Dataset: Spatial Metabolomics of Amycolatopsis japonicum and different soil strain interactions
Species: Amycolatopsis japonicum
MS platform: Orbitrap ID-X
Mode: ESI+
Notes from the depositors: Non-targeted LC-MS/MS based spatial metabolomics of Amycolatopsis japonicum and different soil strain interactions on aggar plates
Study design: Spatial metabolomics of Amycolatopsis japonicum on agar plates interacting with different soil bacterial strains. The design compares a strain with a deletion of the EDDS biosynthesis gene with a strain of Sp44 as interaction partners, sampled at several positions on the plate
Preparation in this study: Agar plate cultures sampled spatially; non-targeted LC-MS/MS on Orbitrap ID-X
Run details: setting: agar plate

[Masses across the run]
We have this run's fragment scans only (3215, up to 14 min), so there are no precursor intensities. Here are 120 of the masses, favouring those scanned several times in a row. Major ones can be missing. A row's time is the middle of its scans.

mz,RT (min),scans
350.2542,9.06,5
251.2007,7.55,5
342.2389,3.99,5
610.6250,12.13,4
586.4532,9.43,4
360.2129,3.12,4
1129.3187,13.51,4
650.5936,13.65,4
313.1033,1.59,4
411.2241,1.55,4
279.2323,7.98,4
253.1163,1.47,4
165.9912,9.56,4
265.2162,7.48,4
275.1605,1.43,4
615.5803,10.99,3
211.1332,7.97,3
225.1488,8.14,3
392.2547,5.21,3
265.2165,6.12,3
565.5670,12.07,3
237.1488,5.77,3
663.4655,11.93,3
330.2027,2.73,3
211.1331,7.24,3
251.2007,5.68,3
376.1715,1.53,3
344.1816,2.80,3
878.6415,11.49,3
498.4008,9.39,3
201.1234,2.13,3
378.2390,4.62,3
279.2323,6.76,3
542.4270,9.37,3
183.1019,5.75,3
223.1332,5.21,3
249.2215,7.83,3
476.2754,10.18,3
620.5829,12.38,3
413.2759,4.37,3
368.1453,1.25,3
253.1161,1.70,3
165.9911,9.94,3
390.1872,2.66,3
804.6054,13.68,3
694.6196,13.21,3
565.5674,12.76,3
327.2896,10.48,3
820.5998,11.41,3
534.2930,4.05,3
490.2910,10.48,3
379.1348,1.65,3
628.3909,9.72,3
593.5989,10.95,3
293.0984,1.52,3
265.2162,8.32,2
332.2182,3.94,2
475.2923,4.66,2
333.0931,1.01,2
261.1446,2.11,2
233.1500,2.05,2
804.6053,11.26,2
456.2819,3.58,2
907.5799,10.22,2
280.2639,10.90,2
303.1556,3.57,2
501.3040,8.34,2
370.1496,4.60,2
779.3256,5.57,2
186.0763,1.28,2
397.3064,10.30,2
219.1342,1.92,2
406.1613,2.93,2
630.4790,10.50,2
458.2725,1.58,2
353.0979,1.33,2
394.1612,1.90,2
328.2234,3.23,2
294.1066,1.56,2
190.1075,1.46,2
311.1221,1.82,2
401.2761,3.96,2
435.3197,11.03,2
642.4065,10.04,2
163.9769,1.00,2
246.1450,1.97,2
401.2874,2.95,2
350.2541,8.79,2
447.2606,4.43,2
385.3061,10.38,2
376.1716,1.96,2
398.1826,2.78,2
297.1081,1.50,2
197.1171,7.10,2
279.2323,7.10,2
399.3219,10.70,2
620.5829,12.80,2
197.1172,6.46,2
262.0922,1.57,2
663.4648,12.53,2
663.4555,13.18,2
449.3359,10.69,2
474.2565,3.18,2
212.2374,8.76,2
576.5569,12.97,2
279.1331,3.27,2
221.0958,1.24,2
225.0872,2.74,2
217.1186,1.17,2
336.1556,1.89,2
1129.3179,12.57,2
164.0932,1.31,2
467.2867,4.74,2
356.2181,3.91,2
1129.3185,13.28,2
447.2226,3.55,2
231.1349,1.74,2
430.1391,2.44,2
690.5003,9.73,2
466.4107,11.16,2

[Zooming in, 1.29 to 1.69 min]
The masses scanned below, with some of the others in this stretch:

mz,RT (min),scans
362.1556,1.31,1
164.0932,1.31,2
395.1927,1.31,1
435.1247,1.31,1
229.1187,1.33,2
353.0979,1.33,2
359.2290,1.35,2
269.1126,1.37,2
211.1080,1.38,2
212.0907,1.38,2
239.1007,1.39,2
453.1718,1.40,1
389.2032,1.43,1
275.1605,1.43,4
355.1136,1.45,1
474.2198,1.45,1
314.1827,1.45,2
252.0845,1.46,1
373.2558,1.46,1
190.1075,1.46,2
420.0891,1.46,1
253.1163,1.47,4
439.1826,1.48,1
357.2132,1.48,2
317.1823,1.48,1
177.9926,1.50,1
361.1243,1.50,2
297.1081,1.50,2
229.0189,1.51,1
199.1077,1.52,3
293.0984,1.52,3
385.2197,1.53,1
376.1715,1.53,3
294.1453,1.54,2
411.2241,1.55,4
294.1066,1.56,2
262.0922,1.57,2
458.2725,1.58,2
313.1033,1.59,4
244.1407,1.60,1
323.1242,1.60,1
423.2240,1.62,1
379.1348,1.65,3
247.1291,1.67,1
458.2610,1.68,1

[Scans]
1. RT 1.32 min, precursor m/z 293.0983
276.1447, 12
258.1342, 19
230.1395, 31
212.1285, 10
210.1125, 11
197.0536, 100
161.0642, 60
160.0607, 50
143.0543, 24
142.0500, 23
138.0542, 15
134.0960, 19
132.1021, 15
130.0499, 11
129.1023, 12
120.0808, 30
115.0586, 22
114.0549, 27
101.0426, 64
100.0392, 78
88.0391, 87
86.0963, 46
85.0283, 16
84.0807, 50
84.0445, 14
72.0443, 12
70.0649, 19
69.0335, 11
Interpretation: Likely formula C10H16N2O8 ([M+H]+, ion C10H17N2O8+). Estimated probability 0.85. Class: Carboxylic acids and derivatives.
Peak formulas, by exact mass:
- 160.0607 = C6H10NO4+
- 142.0500 = C6H8NO3+
- 138.0542 = C7H8NO2+
- 134.0960 = C9H12N+
- 132.1021 = C6H14NO2+
- 130.0499 = C5H8NO3+
- 129.1023 = C6H13N2O+
- 120.0808 = C8H10N+
- 114.0549 = C5H8NO2+
- 100.0392 = C4H6NO2+
- 88.0391 = C3H6NO2+
- 86.0963 = C5H12N+
- 85.0283 = C4H5O2+
- 84.0807 = C5H10N+
- 84.0445 = C4H6NO+
- 72.0443 = C3H6NO+
- 70.0649 = C4H8N+
- 69.0335 = C4H5O+

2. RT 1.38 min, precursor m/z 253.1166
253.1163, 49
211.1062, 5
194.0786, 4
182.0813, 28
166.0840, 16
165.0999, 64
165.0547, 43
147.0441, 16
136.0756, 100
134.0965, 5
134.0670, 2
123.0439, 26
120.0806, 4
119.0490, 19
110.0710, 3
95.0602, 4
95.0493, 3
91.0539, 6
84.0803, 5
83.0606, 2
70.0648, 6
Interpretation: [M+Na]+ of C10H18N2O4; best candidate, uncertain: N,N'-Diacetyl-lysine, CC(=O)NCCCCC(NC(C)=O)C(=O)O. Estimated probability 0.53. Class: Carboxylic acids and derivatives.
Structure candidates for C10H18N2O4 [M+Na]+, most likely first:
- N,N'-Diacetyl-lysine, CC(=O)NCCCCC(NC(C)=O)C(=O)O, p=53%
- other, p=47%
Peak formulas, by exact mass:
- 253.1163 = C10H18N2NaO4+ (precursor)
- 194.0786 = C8H13NNaO3+
- 182.0813 = C9H12NO3+
- 166.0840 = C7H13NNaO2+
- 165.0999 = C7H14N2NaO+
- 165.0547 = C9H9O3+
- 147.0441 = C9H7O2+
- 136.0756 = C8H10NO+
- 134.0965 = C9H12N+
- 123.0439 = C7H7O2+
- 119.0490 = C8H7O+
- 95.0602 = C5H7N2+
- 91.0539 = C7H7+
- 84.0803 = C5H10N+
- 70.0648 = C4H8N+

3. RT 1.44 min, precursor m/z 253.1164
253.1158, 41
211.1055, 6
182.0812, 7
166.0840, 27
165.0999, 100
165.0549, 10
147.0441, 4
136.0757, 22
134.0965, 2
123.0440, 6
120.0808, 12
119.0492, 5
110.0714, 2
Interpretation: [M+Na]+ of C10H18N2O4; best candidate, uncertain: N,N'-Diacetyl-lysine, CC(=O)NCCCCC(NC(C)=O)C(=O)O. Estimated probability 0.53. Class: Carboxylic acids and derivatives.
Structure candidates for C10H18N2O4 [M+Na]+, most likely first:
- N,N'-Diacetyl-lysine, CC(=O)NCCCCC(NC(C)=O)C(=O)O, p=53%
- other, p=47%
Peak formulas, by exact mass:
- 253.1158 = C10H18N2NaO4+ (precursor)
- 211.1055 = C8H16N2NaO3+
- 182.0812 = C9H12NO3+
- 166.0840 = C7H13NNaO2+
- 165.0999 = C7H14N2NaO+
- 165.0549 = C9H9O3+
- 136.0757 = C8H10NO+
- 123.0440 = C7H7O2+
- 120.0808 = C8H10N+
- 119.0492 = C8H7O+

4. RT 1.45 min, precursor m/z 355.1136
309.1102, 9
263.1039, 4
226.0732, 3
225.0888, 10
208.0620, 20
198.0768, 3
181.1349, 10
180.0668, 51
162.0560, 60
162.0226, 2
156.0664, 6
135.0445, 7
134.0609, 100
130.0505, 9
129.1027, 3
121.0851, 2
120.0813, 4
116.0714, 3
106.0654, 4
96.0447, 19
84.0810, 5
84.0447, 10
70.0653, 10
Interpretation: Best ion formula, uncertain: C15H19N2O8+. This ion alone may not settle the call. Estimated probability 0.54.
Peak formulas, by exact mass:
- 208.0620 = C13H8N2O+•
- 135.0445 = C8H7O2+
- 134.0609 = C8H8NO+
- 130.0505 = C5H8NO3+
- 120.0813 = C8H10N+
- 106.0654 = C7H8N+
- 96.0447 = C5H6NO+
- 84.0810 = C5H10N+
- 84.0447 = C4H6NO+
- 70.0653 = C4H8N+

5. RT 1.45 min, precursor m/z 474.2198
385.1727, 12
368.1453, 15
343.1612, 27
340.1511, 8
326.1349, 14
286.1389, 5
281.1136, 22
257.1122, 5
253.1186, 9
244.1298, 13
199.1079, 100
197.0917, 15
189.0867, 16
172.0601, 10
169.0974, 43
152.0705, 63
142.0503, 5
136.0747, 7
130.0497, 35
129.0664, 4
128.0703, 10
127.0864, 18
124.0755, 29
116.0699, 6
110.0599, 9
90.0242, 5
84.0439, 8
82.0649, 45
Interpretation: Small ions: 169.0974 C8H13N2O2+, 152.0705 C8H10NO2+, 130.0497 C5H8NO3+, 128.0703 C6H10NO2+, 127.0864 C6H11N2O+, 124.0755 C7H10NO+, 116.0699 C5H10NO2+, 110.0599 C6H8NO+, 84.0439 C4H6NO+, 82.0649 C5H8N+. Formula candidates: C19H32N5O9+ 0.19.

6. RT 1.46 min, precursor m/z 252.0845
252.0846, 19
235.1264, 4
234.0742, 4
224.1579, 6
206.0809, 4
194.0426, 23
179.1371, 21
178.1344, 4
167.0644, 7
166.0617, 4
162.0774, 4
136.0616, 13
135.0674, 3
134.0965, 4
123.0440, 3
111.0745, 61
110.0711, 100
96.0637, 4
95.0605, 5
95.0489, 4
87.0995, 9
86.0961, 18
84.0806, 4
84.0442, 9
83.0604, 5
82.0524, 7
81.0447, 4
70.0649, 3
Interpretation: Best ion formula, uncertain: C10H15NNaO5+. This ion alone may not settle the call. Estimated probability 0.88.
Peak formulas, by exact mass:
- 252.0846 = C10H15NNaO5+ (precursor)
- 194.0426 = C7H9NNaO4+
- 134.0965 = C9H12N+
- 86.0961 = C5H12N+
- 84.0806 = C5H10N+
- 84.0442 = C4H6NO+

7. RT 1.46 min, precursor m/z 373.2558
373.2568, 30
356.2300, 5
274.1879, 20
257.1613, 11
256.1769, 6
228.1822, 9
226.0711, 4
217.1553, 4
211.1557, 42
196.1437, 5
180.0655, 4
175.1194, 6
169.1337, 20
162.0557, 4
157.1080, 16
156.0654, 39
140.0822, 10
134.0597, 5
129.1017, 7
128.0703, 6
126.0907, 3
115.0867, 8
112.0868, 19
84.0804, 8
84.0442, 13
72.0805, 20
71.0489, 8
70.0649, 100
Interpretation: Likely formula C16H32N6O4 ([M+H]+, ion C16H33N6O4+). Estimated probability 0.94.
Structure candidates for C16H32N6O4 [M+H]+, most likely first:
- Arg-Val-Val, CC(C)C(NC(=O)C(NC(=O)C(N)CCCN=C(N)N)C(C)C)C(=O)O, p=50%
- other, p=50%
Peak formulas, by exact mass:
- 373.2568 = C16H33N6O4+ (precursor)
- 356.2300 = C16H30N5O4+
- 274.1879 = C11H24N5O3+
- 257.1613 = C11H21N4O3+
- 256.1769 = C11H22N5O2+
- 228.1822 = C10H22N5O+
- 217.1553 = C10H21N2O3+
- 211.1557 = C10H19N4O+
- 196.1437 = C10H18N3O+
- 175.1194 = C6H15N4O2+
- 169.1337 = C9H17N2O+
- 162.0557 = C9H8NO2+
- 157.1080 = C6H13N4O+
- 156.0654 = C7H10NO3+
- 140.0822 = C6H10N3O+
- 134.0597 = C8H8NO+
- 129.1017 = C6H13N2O+
- 128.0703 = C6H10NO2+
- 115.0867 = C5H11N2O+
- 112.0868 = C5H10N3+
- 84.0804 = C5H10N+
- 84.0442 = C4H6NO+
- 72.0805 = C4H10N+
- 71.0489 = C4H7O+
- 70.0649 = C4H8N+

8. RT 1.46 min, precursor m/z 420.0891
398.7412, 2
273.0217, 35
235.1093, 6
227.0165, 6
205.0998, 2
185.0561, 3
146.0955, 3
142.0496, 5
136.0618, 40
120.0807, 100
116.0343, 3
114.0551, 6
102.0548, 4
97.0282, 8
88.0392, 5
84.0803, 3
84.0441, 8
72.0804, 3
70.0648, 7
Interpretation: Small ions: 136.0618 C5H6N5+, 120.0807 C8H10N+, 114.0551 C5H8NO2+, 97.0282 C5H5O2+, 84.0441 C4H6NO+, 70.0648 C4H8N+. Commonly read as 136.0618 (protonated adenine), 120.0807 (phenylalanine immonium), though other structures fit.

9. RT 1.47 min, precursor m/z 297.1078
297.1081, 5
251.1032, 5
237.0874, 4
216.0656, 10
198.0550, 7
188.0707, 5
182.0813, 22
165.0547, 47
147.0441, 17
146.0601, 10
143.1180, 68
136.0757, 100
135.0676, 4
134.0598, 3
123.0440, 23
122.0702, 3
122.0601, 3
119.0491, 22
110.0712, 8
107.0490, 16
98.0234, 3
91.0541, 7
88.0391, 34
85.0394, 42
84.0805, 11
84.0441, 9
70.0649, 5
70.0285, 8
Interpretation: Tentatively Aspartyltyrosine, NC(CC(=O)O)C(=O)NC(Cc1ccc(O)cc1)C(=O)O or a related isomer (C13H16N2O6, [M+H]+). Estimated probability 0.62.
Peak formulas, by exact mass:
- 297.1081 = C13H17N2O6+ (precursor)
- 251.1032 = C12H15N2O4+
- 216.0656 = C12H10NO3+
- 198.0550 = C12H8NO2+
- 188.0707 = C11H10NO2+
- 182.0813 = C9H12NO3+
- 165.0547 = C9H9O3+
- 147.0441 = C9H7O2+
- 146.0601 = C9H8NO+
- 136.0757 = C8H10NO+
- 123.0440 = C7H7O2+
- 119.0491 = C8H7O+
- 107.0490 = C7H7O+
- 91.0541 = C7H7+
- 88.0391 = C3H6NO2+
- 85.0394 = C3H5N2O+
- 84.0805 = C5H10N+
- 84.0441 = C4H6NO+
- 70.0649 = C4H8N+
- 70.0285 = C3H4NO+

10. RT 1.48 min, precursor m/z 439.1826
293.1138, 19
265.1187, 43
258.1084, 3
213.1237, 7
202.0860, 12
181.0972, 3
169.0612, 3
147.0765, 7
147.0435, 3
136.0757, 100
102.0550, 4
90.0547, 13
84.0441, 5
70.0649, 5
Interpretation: Likely formula C19H26N4O8 ([M+H]+, ion C19H27N4O8+). Estimated probability 0.99.
Peak formulas, by exact mass:
- 293.1138 = C14H17N2O5+
- 265.1187 = C13H17N2O4+
- 213.1237 = C10H17N2O3+
- 202.0860 = C12H12NO2+
- 147.0765 = C5H11N2O3+
- 136.0757 = C8H10NO+
- 102.0550 = C4H8NO2+
- 90.0547 = C3H8NO2+
- 84.0441 = C4H6NO+
- 70.0649 = C4H8N+

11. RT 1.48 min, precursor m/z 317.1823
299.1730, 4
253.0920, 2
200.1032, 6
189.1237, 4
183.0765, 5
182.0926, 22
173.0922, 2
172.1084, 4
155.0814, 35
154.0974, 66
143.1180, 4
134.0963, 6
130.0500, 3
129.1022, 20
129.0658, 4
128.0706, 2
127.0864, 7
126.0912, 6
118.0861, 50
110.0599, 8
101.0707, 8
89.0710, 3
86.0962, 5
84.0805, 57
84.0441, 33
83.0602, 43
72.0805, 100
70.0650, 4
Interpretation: Likely formula C13H24N4O5 ([M+H]+, ion C13H25N4O5+). Estimated probability 0.99.
Structure candidates for C13H24N4O5 [M+H]+, most likely first:
- Gln-Ala-Val, CC(NC(=O)C(N)CCC(N)=O)C(=O)NC(C(=O)O)C(C)C, p=49%
- other, p=51%
Peak formulas, by exact mass:
- 200.1032 = C8H14N3O3+
- 189.1237 = C8H17N2O3+
- 183.0765 = C8H11N2O3+
- 182.0926 = C8H12N3O2+
- 172.1084 = C7H14N3O2+
- 155.0814 = C7H11N2O2+
- 154.0974 = C7H12N3O+
- 143.1180 = C7H15N2O+
- 134.0963 = C9H12N+
- 129.1022 = C6H13N2O+
- 127.0864 = C6H11N2O+
- 126.0912 = C7H12NO+
- 118.0861 = C5H12NO2+
- 110.0599 = C6H8NO+
- 101.0707 = C4H9N2O+
- 86.0962 = C5H12N+
- 84.0805 = C5H10N+
- 84.0441 = C4H6NO+
- 83.0602 = C4H7N2+
- 72.0805 = C4H10N+

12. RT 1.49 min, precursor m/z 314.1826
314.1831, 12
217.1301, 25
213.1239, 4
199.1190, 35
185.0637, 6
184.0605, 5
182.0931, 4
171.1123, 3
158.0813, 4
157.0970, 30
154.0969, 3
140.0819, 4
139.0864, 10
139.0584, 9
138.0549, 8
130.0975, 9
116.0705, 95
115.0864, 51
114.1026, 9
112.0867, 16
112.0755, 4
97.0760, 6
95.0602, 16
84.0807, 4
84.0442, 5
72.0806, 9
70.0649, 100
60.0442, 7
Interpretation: Likely formula C13H23N5O4 ([M+H]+, ion C13H24N5O4+). Estimated probability 0.99. Class: Polypeptides.
Structure candidates for C13H23N5O4 [M+H]+, most likely first:
- CC(=O)NC(CCCNC(=N)N)C(=O)N1CCCC1C(=O)O (in silico), p=21%
- other, p=79%
Peak formulas, by exact mass:
- 314.1831 = C13H24N5O4+ (precursor)
- 217.1301 = C8H17N4O3+
- 199.1190 = C8H15N4O2+
- 184.0605 = C8H10NO4+
- 157.0970 = C7H13N2O2+
- 140.0819 = C6H10N3O+
- 139.0864 = C7H11N2O+
- 138.0549 = C7H8NO2+
- 130.0975 = C5H12N3O+
- 116.0705 = C5H10NO2+
- 115.0864 = C5H11N2O+
- 114.1026 = C5H12N3+
- 112.0867 = C5H10N3+
- 112.0755 = C6H10NO+
- 97.0760 = C5H9N2+
- 95.0602 = C5H7N2+
- 84.0442 = C4H6NO+
- 72.0806 = C4H10N+
- 70.0649 = C4H8N+
- 60.0442 = C2H6NO+

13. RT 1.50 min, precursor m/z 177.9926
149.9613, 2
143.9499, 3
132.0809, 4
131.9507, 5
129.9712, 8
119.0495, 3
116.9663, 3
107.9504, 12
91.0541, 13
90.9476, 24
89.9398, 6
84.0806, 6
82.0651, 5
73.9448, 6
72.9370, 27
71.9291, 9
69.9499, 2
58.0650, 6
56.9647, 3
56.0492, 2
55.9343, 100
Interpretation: Reads as inorganic or metal-containing ion. Estimated probability 0.80.

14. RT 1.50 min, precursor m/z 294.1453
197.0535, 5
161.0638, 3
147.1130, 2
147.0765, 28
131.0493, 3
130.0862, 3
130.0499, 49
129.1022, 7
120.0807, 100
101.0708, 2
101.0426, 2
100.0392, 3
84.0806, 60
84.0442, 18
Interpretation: Formula C14H19N3O4, ion [M+H]+. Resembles Phe-Gln (NC(=O)CCC(NC(=O)C(N)Cc1ccccc1)C(=O)O) but not peak for peak; possibly an isomer. Compound class: Organic acids and derivatives > Carboxylic acids and derivatives.
Peak formulas, by exact mass:
- 147.1130 = C6H15N2O2+
- 147.0765 = C5H11N2O3+
- 131.0493 = C9H7O+
- 130.0862 = C6H12NO2+
- 130.0499 = C5H8NO3+
- 129.1022 = C6H13N2O+
- 120.0807 = C8H10N+
- 101.0708 = C4H9N2O+
- 84.0806 = C5H10N+
- 84.0442 = C4H6NO+

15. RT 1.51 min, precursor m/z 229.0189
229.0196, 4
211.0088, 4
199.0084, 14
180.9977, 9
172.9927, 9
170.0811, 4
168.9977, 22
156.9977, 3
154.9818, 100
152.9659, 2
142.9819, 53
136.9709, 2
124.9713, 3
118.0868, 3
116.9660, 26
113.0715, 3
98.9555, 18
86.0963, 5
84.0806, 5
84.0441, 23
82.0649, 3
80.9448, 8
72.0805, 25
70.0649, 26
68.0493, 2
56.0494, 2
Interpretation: Neutral losses: CH2O to 199.0084, C2H4O2 to 168.9977.

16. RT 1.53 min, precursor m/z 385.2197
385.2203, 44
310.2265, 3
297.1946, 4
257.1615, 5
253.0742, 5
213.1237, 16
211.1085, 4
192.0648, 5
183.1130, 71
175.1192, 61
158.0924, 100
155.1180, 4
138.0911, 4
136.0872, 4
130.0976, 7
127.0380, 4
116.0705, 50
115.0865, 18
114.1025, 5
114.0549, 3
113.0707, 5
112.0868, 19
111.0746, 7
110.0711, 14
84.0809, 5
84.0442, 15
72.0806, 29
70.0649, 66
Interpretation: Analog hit: Pyroglutamylisoleucylarginine | CCC(C)C(NC(=O)C1CCC(=O)N1)C(=O)NC(CCCN=C(N)N)C(=O)O | [M+H]+ | delta -14.0157 | -CH2. That gives C16H28N6O5 ([M+H]+). Suggests one CH2 fewer (demethylated form or lower homolog). The scaffold is a hypothesis.
Peak formulas, by exact mass:
- 385.2203 = C16H29N6O5+ (precursor)
- 257.1615 = C11H21N4O3+
- 211.1085 = C10H15N2O3+
- 183.1130 = C9H15N2O2+
- 175.1192 = C6H15N4O2+
- 158.0924 = C6H12N3O2+
- 155.1180 = C8H15N2O+
- 130.0976 = C5H12N3O+
- 116.0705 = C5H10NO2+
- 115.0865 = C5H11N2O+
- 114.1025 = C5H12N3+
- 113.0707 = C5H9N2O+
- 112.0868 = C5H10N3+
- 110.0711 = C5H8N3+
- 84.0809 = C5H10N+
- 84.0442 = C4H6NO+
- 72.0806 = C4H10N+
- 70.0649 = C4H8N+

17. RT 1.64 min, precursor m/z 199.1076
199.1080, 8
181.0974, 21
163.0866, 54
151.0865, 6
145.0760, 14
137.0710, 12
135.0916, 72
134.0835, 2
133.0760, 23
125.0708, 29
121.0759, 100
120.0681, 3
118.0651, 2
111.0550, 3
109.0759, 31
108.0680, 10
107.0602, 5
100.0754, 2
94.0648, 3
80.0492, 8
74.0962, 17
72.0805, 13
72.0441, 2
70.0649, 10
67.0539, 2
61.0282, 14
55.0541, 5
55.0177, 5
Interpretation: Ion formula C9H15N2O3+; adduct and structure open. Estimated probability 1.00. Class: Diazines.
Peak formulas, by exact mass:
- 199.1080 = C9H15N2O3+ (precursor)
- 181.0974 = C9H13N2O2+
- 163.0866 = C9H11N2O+
- 151.0865 = C8H11N2O+
- 145.0760 = C9H9N2+
- 137.0710 = C7H9N2O+
- 135.0916 = C8H11N2+
- 133.0760 = C8H9N2+
- 125.0708 = C6H9N2O+
- 121.0759 = C7H9N2+
- 109.0759 = C6H9N2+
- 108.0680 = C6H8N2+•
- 107.0602 = C6H7N2+
- 80.0492 = C5H6N+
- 74.0962 = C4H12N+
- 72.0805 = C4H10N+
- 70.0649 = C4H8N+
- 61.0282 = C2H5O2+
- 55.0541 = C4H7+
- 55.0177 = C3H3O+

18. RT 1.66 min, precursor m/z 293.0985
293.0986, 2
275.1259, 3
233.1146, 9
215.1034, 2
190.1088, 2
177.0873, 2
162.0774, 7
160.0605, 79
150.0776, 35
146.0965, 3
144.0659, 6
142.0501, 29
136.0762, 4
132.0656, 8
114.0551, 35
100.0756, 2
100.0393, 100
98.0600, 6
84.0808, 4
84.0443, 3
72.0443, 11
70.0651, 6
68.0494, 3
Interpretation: [M+H]+ of C10H16N2O8, probably EDDS, O=C(O)CC(NCCNC(CC(=O)O)C(=O)O)C(=O)O. Estimated probability 0.74. Class: Carboxylic acids and derivatives.
Structure candidates for C10H16N2O8 [M+H]+, most likely first:
- EDDS, O=C(O)CC(NCCNC(CC(=O)O)C(=O)O)C(=O)O, p=74%
- CCN(NC(CC(=O)O)C(=O)O)C(CC(=O)O)C(=O)O, p=4%
- CC(NC(CC(=O)O)C(=O)O)NC(CC(=O)O)C(=O)O, p=3%
- O=COCC(NCCNC(CC(=O)O)C(=O)O)C(=O)O, p=3%
- other, p=16%
Peak formulas, by exact mass:
- 293.0986 = C10H17N2O8+ (precursor)
- 160.0605 = C6H10NO4+
- 144.0659 = C6H10NO3+
- 142.0501 = C6H8NO3+
- 132.0656 = C5H10NO3+
- 114.0551 = C5H8NO2+
- 100.0393 = C4H6NO2+
- 98.0600 = C5H8NO+
- 72.0443 = C3H6NO+
- 70.0651 = C4H8N+

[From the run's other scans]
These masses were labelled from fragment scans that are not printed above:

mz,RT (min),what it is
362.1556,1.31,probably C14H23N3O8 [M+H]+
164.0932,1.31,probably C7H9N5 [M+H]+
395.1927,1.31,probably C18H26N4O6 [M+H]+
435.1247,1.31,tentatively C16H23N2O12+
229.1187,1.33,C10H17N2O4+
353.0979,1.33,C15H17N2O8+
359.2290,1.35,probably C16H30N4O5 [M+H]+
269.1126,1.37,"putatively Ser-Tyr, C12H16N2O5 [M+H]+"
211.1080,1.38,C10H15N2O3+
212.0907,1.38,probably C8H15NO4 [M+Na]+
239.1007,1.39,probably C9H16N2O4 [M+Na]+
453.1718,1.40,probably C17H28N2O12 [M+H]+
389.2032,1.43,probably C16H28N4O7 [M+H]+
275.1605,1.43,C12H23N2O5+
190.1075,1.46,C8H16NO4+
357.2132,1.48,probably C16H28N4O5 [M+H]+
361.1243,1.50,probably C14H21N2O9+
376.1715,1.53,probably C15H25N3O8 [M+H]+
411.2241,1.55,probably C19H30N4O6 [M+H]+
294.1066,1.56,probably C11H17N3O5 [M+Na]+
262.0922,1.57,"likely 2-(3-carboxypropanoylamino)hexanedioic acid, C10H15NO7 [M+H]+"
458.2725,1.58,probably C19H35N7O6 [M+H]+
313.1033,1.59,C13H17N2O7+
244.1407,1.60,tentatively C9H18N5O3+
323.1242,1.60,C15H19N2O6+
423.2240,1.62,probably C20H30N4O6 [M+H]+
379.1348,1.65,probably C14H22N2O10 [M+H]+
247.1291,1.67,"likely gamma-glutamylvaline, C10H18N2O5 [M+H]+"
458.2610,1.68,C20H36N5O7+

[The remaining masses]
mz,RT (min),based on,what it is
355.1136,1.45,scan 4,tentatively C15H19N2O8+
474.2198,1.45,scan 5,unknown
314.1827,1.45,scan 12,probably C13H23N5O4 [M+H]+
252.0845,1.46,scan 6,tentatively C10H15NNaO5+
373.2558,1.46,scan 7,probably C16H32N6O4 [M+H]+
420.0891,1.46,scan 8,unknown
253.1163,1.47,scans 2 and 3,"tentatively N,N'-Diacetyl-lysine, C10H18N2O4 [M+Na]+"
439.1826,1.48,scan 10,probably C19H26N4O8 [M+H]+
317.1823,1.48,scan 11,probably C13H24N4O5 [M+H]+
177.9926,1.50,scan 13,probably an inorganic or metal-containing ion
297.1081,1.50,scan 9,"tentatively Aspartyltyrosine or an isomer, C13H16N2O6 [M+H]+"
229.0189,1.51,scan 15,unknown
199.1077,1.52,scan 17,C9H15N2O3+
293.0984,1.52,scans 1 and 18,"likely EDDS, C10H16N2O8 [M+H]+"
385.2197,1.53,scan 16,probably C16H28N6O5 [M+H]+
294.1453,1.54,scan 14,"tentatively Phe-Gln or an isomer, C14H19N3O4 [M+H]+"